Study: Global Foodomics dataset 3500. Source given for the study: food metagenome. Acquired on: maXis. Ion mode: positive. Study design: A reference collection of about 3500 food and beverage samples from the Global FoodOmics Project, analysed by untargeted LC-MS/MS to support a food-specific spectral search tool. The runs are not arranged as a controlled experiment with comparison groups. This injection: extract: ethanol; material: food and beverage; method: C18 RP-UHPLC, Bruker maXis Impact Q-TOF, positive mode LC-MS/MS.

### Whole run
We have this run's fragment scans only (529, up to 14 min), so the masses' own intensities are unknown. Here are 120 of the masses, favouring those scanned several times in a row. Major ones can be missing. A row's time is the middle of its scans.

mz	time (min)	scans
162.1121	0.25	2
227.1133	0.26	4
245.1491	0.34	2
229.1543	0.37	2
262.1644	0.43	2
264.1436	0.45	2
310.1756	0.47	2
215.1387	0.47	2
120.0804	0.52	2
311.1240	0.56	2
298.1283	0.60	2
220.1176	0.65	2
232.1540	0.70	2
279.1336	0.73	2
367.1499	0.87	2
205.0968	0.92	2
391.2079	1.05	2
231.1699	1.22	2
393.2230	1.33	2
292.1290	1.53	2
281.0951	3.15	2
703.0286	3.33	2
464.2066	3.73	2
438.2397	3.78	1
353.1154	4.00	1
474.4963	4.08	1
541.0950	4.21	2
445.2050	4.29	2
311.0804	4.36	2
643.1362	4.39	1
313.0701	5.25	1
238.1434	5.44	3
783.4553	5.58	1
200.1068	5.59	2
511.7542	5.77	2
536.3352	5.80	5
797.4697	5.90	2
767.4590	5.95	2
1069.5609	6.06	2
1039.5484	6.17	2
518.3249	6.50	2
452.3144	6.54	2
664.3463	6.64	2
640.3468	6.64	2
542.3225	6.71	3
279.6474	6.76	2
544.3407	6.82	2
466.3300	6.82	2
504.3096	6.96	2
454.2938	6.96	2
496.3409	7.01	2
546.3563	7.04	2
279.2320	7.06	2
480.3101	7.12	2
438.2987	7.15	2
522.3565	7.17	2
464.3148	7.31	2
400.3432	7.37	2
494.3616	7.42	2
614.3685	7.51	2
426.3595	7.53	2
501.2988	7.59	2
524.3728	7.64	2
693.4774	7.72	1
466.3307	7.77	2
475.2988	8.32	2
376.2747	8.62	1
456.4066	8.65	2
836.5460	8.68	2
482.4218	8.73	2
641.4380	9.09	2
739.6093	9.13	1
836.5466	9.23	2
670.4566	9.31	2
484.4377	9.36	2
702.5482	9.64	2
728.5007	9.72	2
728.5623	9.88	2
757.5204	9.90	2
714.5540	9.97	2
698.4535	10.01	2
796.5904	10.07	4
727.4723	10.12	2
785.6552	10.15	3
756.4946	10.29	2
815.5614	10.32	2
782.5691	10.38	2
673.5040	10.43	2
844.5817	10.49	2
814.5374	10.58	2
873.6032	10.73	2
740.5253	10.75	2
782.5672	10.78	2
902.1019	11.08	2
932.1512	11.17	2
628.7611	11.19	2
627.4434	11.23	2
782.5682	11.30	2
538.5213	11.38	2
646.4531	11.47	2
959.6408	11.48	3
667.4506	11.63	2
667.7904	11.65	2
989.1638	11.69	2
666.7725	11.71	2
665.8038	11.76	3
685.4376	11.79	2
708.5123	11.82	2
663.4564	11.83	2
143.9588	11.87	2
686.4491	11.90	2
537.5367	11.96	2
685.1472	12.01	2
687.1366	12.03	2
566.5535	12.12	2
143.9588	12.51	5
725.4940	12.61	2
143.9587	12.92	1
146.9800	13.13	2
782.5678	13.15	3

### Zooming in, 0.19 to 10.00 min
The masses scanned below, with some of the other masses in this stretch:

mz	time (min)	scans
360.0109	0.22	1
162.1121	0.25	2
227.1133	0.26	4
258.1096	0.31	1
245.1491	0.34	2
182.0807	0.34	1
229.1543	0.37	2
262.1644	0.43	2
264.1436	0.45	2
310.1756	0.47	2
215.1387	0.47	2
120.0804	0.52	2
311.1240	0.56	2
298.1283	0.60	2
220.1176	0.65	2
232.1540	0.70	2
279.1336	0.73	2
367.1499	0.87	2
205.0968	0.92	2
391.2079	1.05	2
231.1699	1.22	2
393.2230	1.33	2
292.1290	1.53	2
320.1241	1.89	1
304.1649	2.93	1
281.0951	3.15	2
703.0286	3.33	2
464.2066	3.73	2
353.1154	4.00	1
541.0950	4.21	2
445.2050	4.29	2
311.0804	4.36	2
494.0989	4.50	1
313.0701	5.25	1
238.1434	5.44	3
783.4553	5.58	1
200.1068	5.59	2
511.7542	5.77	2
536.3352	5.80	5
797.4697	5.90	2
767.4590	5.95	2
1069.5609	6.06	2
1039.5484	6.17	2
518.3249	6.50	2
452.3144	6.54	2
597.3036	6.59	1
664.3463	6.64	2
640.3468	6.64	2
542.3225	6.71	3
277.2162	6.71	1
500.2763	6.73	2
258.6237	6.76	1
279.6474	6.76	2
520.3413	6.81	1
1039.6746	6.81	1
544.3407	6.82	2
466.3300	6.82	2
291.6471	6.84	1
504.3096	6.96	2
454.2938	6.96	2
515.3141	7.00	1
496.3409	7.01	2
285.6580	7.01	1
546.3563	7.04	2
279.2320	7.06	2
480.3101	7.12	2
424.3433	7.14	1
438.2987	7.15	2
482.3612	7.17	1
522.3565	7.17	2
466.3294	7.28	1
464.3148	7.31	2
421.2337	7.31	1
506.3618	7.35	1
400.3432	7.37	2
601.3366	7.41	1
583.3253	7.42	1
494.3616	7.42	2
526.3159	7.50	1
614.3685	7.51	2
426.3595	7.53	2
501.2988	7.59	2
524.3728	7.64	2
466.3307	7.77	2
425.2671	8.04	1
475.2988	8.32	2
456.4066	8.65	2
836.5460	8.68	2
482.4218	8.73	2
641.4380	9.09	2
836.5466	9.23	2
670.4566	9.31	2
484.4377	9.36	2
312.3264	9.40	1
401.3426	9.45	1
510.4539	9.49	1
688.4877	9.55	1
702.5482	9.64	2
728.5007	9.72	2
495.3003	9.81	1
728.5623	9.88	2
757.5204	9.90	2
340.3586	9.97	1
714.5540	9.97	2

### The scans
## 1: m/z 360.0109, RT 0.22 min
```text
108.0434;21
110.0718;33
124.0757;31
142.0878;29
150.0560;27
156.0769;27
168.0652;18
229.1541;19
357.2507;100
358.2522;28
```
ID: Likely inorganic or metal-containing ion. This scan alone may not settle the call. Confidence 0.69.

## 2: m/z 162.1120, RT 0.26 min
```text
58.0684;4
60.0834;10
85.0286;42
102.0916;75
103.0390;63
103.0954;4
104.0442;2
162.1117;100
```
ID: Composition C7H16NO3+; not identified further. Confidence 1.00.
Peak assignments: m/z 85.0286 C4H5O2+ | m/z 102.0916 C5H12NO+ (C2H4O2 lost) | m/z 103.0390 C4H7O3+ (C3H9N lost) | m/z 162.1117 precursor

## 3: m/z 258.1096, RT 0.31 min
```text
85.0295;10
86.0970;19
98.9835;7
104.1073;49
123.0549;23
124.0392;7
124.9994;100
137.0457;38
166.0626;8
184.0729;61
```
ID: [M+H]+ of C8H20NO6P. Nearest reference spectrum Glycero-3-phosphocholine, C[N+](C)(C)CCOP(=O)([O-])OCC(O)CO; the fit is partial, so an isomer is as likely.
Peak assignments: m/z 86.0970 C5H12N+ (C3H9O6P lost) | m/z 98.9835 H4O4P+ (C8H17NO2 lost) | m/z 104.1073 C5H14NO+ (C3H7O5P lost) | m/z 124.9994 C2H6O4P+ (C6H15NO2 lost) | m/z 166.0626 C5H13NO3P+ (C3H8O3 lost) | m/z 184.0729 C5H15NO4P+ (C3H6O2 lost)

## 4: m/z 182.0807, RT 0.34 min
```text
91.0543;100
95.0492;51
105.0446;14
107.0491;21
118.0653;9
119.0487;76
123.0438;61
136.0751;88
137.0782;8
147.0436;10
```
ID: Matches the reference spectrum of Tyrosine. Formula C9H11NO3, ion [M+H]+, structure NC(Cc1ccc(O)cc1)C(=O)O.
Peak assignments: m/z 91.0543 C7H7+ benzyl/tropylium | m/z 95.0492 C6H7O+ (piece *c1ccc(O)cc1) | m/z 107.0491 C7H7O+ hydroxybenzyl | m/z 118.0653 C8H8N+ (CH2O2 + H2O lost) | m/z 119.0487 C8H7O+ (CH5NO2 lost) | m/z 123.0438 C7H7O2+ (C2H5NO lost) | m/z 136.0751 C8H10NO+ tyrosine immonium | m/z 147.0436 C9H7O2+ (H2O + NH3 lost)

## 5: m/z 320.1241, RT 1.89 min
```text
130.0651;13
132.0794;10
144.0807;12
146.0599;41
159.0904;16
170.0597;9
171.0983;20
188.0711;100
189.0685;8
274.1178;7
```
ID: [M+H]+ of C15H17N3O5; a weak lead is aspartyltryptophan, NC(CC(=O)O)C(=O)NC(Cc1c[nH]c2ccccc12)C(=O)O or something close to it. Confidence 0.62. Likely class: Carboxylic acids and derivatives.
Peak assignments: m/z 130.0651 C9H8N+ (C6H10N2O5 lost) | m/z 144.0807 C10H10N+ (C5H8N2O5 lost) | m/z 146.0599 C9H8NO+ (C6H10N2O4 lost) | m/z 159.0904 C10H11N2+ (C5H7NO5 lost) | m/z 170.0597 C11H8NO+ (C4H10N2O4 lost) | m/z 188.0711 C11H10NO2+ (C4H8N2O3 lost) | m/z 274.1178 C14H16N3O3+ (CH2O2 lost)

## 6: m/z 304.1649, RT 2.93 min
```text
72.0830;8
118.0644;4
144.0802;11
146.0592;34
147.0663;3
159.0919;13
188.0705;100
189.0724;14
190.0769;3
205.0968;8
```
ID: [M+H]+ of C16H21N3O3; a weak lead is Val-trp, CC(C)C(N)C(=O)NC(Cc1c[nH]c2ccccc12)C(=O)O or something close to it. Confidence 0.63. Likely class: Carboxylic acids and derivatives.
Peak assignments: m/z 144.0802 C10H10N+ (C6H12N2O3 lost) | m/z 146.0592 C9H8NO+ (C7H14N2O2 lost) | m/z 159.0919 C10H11N2+ (C6H11NO3 lost) | m/z 188.0705 C11H10NO2+ (C5H12N2O lost) | m/z 205.0968 C11H13N2O2+ (C5H9NO lost)

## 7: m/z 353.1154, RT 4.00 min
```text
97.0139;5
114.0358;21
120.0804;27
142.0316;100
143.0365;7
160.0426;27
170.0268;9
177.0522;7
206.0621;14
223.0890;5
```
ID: C16H21N2O5S+; most likely C16H20N2O5S as [M+H]+. No structure assigned. Confidence 0.88. Likely class: Carboxylic acids and derivatives.
Peak assignments: m/z 120.0804 C8H10N+ | m/z 142.0316 C6H8NOS+ | m/z 160.0426 C6H10NO2S+ (C10H11NO3 lost) | m/z 170.0268 C7H8NO2S+ (C9H13NO3 lost) | m/z 206.0621 C11H12NOS+ (C5H9NO4 lost) | m/z 223.0890 C11H15N2OS+ (C5H6O4 lost)

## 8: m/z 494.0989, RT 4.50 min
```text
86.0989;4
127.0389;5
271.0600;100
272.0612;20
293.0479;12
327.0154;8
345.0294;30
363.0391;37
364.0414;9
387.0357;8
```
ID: Tentative formulas, best first: C18H24NO13S+, score 0.24.

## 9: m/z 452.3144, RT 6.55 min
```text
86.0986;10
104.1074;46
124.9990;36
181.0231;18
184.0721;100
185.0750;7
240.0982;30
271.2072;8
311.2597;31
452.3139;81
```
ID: Tentatively the lipid LPC O-14:1 (C22H46NO6P, [M+H]+). Confidence 0.61.
Peak assignments: m/z 104.1074 C5H14NO+ | m/z 124.9990 C2H6O4P+ | m/z 184.0721 C5H15NO4P+ | m/z 240.0982 C8H19NO5P+ | m/z 271.2072 C19H27O+ | m/z 311.2597 C19H35O3+ | m/z 452.3139 precursor

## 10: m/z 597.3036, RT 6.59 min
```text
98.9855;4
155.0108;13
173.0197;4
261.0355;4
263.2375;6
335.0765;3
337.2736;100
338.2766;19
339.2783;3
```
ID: Tentatively the lipid LPI 18:2 (C27H49O12P, [M+H]+). Confidence 0.67.
Peak assignments: m/z 155.0108 C3H8O5P+ | m/z 173.0197 C3H10O6P+ | m/z 263.2375 C18H31O+ | m/z 337.2736 C21H37O3+

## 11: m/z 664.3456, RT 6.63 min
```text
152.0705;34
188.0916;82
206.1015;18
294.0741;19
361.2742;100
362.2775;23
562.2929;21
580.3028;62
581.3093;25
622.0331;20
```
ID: C31H55NO12P+; most likely C31H54NO12P as [M+H]+. No structure assigned. Confidence 0.81.
Peak assignments: m/z 152.0705 C8H10NO2+ | m/z 188.0916 C8H14NO4+ | m/z 206.1015 C8H16NO5+ | m/z 361.2742 C23H37O3+ | m/z 562.2929 C30H45NO7P+ | m/z 580.3028 C30H47NO8P+ | m/z 581.3093 C27H50O11P+ (C4H5NO lost)
Chance of each structure for C31H54NO12P [M+H]+: CCCCCC=CCC=CCC=CCC=CCCCC(=O)OC(CO)COP(=O)(O)OCCNCC1(O)OCC(O)C(O)C1O (in silico): 13% | CCCCCC=CCC=CCC=CCC=CCCCC(=O)OCC(O)COP(=O)(O)OCCNCC1(O)OCC(O)C(O)C1O (in silico): 6% | other: 81%

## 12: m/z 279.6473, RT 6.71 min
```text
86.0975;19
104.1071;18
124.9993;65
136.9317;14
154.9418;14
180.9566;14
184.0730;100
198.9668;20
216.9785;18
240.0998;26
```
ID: Likely inorganic or metal-containing ion. This scan alone may not settle the call. Confidence 0.62.

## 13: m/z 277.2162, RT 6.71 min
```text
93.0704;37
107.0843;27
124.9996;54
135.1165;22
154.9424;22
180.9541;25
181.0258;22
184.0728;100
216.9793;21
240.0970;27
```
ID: Low-mass fragments fit 135.1165 C10H15+, 93.0704 C7H9+.

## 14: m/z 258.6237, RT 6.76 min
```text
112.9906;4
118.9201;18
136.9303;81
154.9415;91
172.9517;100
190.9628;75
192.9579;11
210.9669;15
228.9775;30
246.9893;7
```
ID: Likely inorganic or metal-containing ion. Confidence 0.80.

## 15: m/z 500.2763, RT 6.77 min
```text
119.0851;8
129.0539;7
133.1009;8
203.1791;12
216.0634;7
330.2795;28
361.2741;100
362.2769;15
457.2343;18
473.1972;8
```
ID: Probably LPE 18:2, C23H44NO7P, as [M+Na]+. This scan alone may not settle the call. Confidence 0.70.
Peak assignments: m/z 119.0851 C9H11+ | m/z 129.0539 C6H9O3+ | m/z 133.1009 C10H13+ | m/z 203.1791 C15H23+ | m/z 330.2795 C22H36NO+ | m/z 457.2343 C21H39NaO7P+ (C2H5N lost)

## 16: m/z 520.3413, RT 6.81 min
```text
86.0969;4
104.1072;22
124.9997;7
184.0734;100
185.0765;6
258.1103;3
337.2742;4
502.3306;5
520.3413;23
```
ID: lysophosphatidylcholine; LPC 18:2; C26H50NO7P; [M+H]+.
Peak assignments: m/z 86.0969 C5H12N+ | m/z 104.1072 C5H14NO+ | m/z 124.9997 C2H6O4P+ | m/z 184.0734 C5H15NO4P+ | m/z 502.3306 C26H49NO6P+ (H2O lost) | m/z 520.3413 precursor

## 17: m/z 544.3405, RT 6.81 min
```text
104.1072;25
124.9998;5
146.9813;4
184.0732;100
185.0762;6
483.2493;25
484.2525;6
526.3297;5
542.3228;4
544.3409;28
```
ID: Probably LPC 20:4, C28H50NO7P, as [M+H]+. Confidence 0.73.
Peak assignments: m/z 104.1072 C5H14NO+ | m/z 124.9998 C2H6O4P+ | m/z 184.0732 C5H15NO4P+ | m/z 526.3297 C28H49NO6P+ (H2O lost) | m/z 544.3409 precursor

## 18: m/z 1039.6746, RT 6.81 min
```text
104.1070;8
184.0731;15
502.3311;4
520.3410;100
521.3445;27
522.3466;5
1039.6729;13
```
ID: Appears at about the same time as scan 16, and together they fit one molecule, C26H50NO7P, as [M+H]+ there and [2M+H]+ here. So this ion is probably C52H101N2O14P2+.

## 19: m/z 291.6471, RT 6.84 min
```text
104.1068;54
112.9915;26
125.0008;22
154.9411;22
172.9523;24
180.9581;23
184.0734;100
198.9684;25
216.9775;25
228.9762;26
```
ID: Unassigned.

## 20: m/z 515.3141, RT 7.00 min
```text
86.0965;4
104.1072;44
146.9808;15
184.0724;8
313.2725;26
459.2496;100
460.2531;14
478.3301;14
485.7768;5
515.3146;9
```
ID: Losses from the precursor: C4H8 to 459.2496. Low-mass fragments fit 104.1072 C5H14NO+. Commonly read as 104.1072 (choline), though other structures fit.

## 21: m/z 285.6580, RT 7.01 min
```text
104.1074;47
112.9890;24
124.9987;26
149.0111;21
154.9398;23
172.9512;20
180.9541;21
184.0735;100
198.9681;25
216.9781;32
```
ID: No annotation.

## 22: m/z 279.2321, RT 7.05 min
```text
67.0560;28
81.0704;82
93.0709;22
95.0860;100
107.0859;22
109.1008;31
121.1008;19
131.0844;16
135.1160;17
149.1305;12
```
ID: Probably FA 18:3, C18H30O2, as [M+H]+. Confidence 0.81.
Peak assignments: m/z 81.0704 C6H9+ (C12H22O2 lost) | m/z 93.0709 C7H9+ (C11H22O2 lost) | m/z 95.0860 C7H11+ (C11H20O2 lost) | m/z 107.0859 C8H11+ (C10H20O2 lost) | m/z 109.1008 C8H13+ (C10H18O2 lost) | m/z 121.1008 C9H13+ (C9H18O2 lost) | m/z 131.0844 C10H11+ | m/z 135.1160 C10H15+ (C8H16O2 lost)

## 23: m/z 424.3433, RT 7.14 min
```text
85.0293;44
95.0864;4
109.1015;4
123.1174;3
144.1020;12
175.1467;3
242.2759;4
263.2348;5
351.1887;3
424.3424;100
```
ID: Composition C25H46NO4+; not identified further. Confidence 1.00. Likely class: Fatty Acyls.
Peak assignments: m/z 85.0293 C4H5O2+ | m/z 95.0864 C7H11+ | m/z 109.1015 C8H13+ | m/z 123.1174 C9H15+ | m/z 144.1020 C7H14NO2+ | m/z 175.1467 C13H19+ | m/z 424.3424 precursor

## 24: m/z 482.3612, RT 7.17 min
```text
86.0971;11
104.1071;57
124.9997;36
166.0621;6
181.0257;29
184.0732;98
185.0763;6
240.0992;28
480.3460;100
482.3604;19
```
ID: Probably LPC O-16:0, C24H52NO6P, as [M+H]+. Confidence 0.74.
Peak assignments: m/z 86.0971 C5H12N+ | m/z 104.1071 C5H14NO+ | m/z 124.9997 C2H6O4P+ | m/z 166.0621 C5H13NO3P+ | m/z 181.0257 C5H10O5P+ | m/z 184.0732 C5H15NO4P+ | m/z 240.0992 C8H19NO5P+ | m/z 482.3604 precursor

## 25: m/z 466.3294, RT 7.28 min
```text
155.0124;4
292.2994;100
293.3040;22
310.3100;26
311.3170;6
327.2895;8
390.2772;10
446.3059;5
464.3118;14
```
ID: Probably LPE O-18:1, C23H48NO6P, as [M+H]+. Confidence 0.89.
Peak assignments: m/z 292.2994 C20H38N+ | m/z 310.3100 C20H40NO+ (C3H9O5P lost) | m/z 327.2895 C20H39O3+ (C3H10NO3P lost) | m/z 390.2772 C20H41NO4P+ (C3H8O2 lost)

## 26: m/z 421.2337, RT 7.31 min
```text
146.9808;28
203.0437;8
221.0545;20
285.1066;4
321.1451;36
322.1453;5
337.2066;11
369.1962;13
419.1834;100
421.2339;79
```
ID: Composition C18H39NaO7P+; not identified further.

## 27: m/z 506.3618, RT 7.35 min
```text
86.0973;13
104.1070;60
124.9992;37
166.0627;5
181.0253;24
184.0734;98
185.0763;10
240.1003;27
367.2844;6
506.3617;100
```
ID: Tentatively the lipid LPC O-18:2 (C26H52NO6P, [M+H]+). Confidence 0.51.
Peak assignments: m/z 86.0973 C5H12N+ | m/z 104.1070 C5H14NO+ | m/z 124.9992 C2H6O4P+ | m/z 166.0627 C5H13NO3P+ | m/z 181.0253 C5H10O5P+ | m/z 184.0734 C5H15NO4P+

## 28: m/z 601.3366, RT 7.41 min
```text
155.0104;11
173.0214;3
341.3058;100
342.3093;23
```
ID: Probably LPI 18:0, C27H53O12P, as [M+H]+. Confidence 0.78.
Peak assignments: m/z 155.0104 C3H8O5P+ | m/z 341.3058 C21H41O3+

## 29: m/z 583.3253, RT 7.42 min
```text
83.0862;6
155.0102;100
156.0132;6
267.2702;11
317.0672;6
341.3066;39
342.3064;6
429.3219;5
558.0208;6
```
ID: Probably LPI 18:0, C27H53O12P, as [M+H-H2O]+. Confidence 0.76.
Peak assignments: m/z 83.0862 C6H11+ | m/z 155.0102 C3H8O5P+ | m/z 267.2702 C18H35O+ | m/z 341.3066 C21H41O3+ | m/z 429.3219 C24H45O6+ (C3H7O5P lost)

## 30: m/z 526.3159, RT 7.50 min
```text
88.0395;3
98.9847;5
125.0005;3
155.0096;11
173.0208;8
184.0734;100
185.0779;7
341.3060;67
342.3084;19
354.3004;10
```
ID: Tentatively the lipid LPS 18:0 (C24H48NO9P, [M+H]+). Confidence 0.57.
Peak assignments: m/z 98.9847 H4O4P+ | m/z 155.0096 C3H8O5P+ | m/z 173.0208 C3H10O6P+ | m/z 184.0734 C5H15NO4P+ | m/z 341.3060 C21H41O3+ (C3H8NO6P lost) | m/z 354.3004 C21H40NO3+ (C3H9O6P lost)

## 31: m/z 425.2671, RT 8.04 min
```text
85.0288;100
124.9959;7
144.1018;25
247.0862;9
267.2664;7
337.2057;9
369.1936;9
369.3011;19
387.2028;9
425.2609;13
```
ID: C20H42O7P+; most likely C20H41O7P as [M+H]+. No structure assigned. This scan alone may not settle the call. Confidence 0.73.
Peak assignments: m/z 85.0288 C4H5O2+ | m/z 267.2664 C18H35O+ (C2H7O6P lost)
Chance of each structure for C20H41O7P [M+H]+: CCCCCCCCCCCCCCCC(=O)OCC(O)COP(=O)(O)OC: 31% | CCCCCCCCCC(=O)OC(CCCCCC)COP(=O)(O)OCCO: 3% | other: 66%

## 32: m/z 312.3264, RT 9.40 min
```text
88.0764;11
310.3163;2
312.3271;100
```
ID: C20H42NO+; most likely C20H41NO as [M+H]+. No structure assigned. Confidence 0.88.
Peak assignments: m/z 88.0764 C4H10NO+ | m/z 312.3271 precursor
Chance of each structure for C20H41NO [M+H]+: 4-hexadecylmorpholine, CCCCCCCCCCCCCCCCN1CCOCC1: 20% | other: 80%

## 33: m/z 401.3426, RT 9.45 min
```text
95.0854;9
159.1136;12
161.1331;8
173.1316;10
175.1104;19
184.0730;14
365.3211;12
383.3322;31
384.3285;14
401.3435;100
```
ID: Losses from the precursor: H2O to 383.3322, 2 H2O to 365.3211. Low-mass fragments fit 161.1331 C12H17+, 95.0854 C7H11+.

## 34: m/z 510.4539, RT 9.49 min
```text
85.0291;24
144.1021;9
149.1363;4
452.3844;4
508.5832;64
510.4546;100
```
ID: Best ion formula, uncertain: C31H60NO4+.

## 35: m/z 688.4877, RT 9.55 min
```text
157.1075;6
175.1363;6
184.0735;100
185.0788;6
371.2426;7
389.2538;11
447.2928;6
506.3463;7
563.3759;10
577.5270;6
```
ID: Best ion formula, uncertain: C37H71NO8P+.
Peak assignments: m/z 184.0735 C5H15NO4P+

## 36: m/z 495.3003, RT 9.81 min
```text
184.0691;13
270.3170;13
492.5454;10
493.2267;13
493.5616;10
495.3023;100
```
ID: Best ion formula, uncertain: C33H39N2O2+. This scan alone may not settle the call.

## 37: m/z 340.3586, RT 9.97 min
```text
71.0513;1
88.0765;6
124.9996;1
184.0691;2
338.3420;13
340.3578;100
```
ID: Composition C22H46NO+; not identified further.

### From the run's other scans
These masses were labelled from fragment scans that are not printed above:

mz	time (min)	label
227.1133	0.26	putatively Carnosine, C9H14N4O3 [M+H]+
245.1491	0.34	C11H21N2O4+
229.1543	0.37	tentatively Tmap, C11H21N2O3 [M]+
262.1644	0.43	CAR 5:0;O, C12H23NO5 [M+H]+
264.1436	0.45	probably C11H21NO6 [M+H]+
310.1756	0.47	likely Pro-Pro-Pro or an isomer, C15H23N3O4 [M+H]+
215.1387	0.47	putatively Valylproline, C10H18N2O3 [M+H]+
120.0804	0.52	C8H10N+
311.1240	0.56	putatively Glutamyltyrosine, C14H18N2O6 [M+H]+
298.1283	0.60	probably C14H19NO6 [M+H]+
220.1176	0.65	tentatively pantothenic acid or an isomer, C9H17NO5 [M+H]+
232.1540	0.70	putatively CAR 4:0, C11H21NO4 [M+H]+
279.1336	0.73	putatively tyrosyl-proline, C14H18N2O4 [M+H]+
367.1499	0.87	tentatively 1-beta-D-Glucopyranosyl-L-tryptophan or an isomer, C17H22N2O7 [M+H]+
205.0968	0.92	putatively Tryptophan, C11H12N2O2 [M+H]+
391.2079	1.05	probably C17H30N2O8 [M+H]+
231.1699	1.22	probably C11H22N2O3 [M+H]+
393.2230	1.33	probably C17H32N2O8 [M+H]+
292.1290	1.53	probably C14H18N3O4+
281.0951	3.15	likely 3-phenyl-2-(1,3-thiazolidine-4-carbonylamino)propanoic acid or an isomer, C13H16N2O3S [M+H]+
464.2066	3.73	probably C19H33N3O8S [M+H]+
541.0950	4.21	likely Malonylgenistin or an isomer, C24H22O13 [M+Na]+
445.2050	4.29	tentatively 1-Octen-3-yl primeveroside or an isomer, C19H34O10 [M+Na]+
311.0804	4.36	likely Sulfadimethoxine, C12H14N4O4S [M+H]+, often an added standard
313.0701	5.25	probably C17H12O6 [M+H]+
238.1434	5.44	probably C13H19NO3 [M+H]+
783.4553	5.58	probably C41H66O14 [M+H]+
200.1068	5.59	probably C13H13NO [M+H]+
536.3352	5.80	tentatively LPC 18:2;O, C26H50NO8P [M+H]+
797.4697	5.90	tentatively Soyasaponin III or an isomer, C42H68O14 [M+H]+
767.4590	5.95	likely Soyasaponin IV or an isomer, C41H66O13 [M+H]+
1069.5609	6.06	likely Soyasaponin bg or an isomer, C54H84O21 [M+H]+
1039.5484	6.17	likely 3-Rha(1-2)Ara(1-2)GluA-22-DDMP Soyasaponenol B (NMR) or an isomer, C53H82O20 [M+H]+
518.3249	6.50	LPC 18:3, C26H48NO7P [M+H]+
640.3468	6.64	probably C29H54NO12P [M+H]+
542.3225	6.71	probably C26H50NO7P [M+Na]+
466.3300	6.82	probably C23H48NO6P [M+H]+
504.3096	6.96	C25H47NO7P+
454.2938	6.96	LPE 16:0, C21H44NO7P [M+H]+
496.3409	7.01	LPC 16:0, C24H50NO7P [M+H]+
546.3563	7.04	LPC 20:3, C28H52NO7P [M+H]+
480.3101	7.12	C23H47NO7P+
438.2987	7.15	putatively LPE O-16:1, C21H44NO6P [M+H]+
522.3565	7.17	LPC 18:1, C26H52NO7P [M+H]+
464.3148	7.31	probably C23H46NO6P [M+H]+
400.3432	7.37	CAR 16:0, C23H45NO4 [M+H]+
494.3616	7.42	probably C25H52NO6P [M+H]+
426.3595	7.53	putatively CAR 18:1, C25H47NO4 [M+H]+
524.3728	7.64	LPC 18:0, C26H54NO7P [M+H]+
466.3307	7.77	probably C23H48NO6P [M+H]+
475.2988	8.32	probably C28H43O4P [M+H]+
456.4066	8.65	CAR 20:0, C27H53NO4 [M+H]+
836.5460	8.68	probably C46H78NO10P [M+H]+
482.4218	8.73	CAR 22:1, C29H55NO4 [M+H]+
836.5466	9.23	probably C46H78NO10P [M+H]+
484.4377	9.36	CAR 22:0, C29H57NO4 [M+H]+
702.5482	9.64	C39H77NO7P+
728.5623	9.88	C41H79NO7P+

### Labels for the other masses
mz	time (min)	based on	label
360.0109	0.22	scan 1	probably an inorganic or metal-containing ion
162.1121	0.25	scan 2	C7H16NO3+
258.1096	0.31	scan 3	tentatively Glycero-3-phosphocholine or an isomer, C8H20NO6P [M+H]+
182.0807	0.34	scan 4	putatively Tyrosine, C9H11NO3 [M+H]+
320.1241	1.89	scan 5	tentatively aspartyltryptophan or an isomer, C15H17N3O5 [M+H]+
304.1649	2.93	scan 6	tentatively Val-trp or an isomer, C16H21N3O3 [M+H]+
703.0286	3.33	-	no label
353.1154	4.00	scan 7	probably C16H20N2O5S [M+H]+
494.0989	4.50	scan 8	no label
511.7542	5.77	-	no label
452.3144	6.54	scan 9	tentatively LPC O-14:1, C22H46NO6P [M+H]+
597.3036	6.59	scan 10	tentatively LPI 18:2, C27H49O12P [M+H]+
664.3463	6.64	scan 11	probably C31H54NO12P [M+H]+
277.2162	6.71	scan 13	no label
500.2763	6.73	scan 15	likely LPE 18:2, C23H44NO7P [M+Na]+
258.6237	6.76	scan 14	probably an inorganic or metal-containing ion
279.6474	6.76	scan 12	probably an inorganic or metal-containing ion
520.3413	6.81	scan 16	LPC 18:2, C26H50NO7P [M+H]+
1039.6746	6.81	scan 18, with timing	probably [2M+H]+ of the molecule that gives 520.3413 (LPC 18:2)
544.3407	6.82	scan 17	likely LPC 20:4, C28H50NO7P [M+H]+
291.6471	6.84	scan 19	no label
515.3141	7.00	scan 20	no label
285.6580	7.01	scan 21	no label
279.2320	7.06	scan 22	likely FA 18:3, C18H30O2 [M+H]+
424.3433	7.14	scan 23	C25H46NO4+
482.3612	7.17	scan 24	likely LPC O-16:0, C24H52NO6P [M+H]+
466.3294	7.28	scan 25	likely LPE O-18:1, C23H48NO6P [M+H]+
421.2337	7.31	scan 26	probably C18H39NaO7P+
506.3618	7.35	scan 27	tentatively LPC O-18:2, C26H52NO6P [M+H]+
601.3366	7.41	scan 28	likely LPI 18:0, C27H53O12P [M+H]+
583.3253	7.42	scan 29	likely LPI 18:0, C27H53O12P [M+H-H2O]+
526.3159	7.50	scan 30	tentatively LPS 18:0, C24H48NO9P [M+H]+
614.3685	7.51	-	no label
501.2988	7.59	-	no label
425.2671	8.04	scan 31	probably C20H41O7P [M+H]+
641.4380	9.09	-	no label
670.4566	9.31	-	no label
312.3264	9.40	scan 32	probably C20H41NO [M+H]+
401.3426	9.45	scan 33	no label
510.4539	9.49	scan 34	tentatively C31H60NO4+
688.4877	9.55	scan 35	tentatively C37H71NO8P+
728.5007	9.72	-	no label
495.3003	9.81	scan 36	tentatively C33H39N2O2+
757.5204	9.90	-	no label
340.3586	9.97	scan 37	probably C22H46NO+
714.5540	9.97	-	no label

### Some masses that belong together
- At 6.81 min, 2 masses probably come from one molecule, LPC 18:2 (C26H50NO7P): 520.3413 [M+H]+ and 1039.6746 [2M+H]+.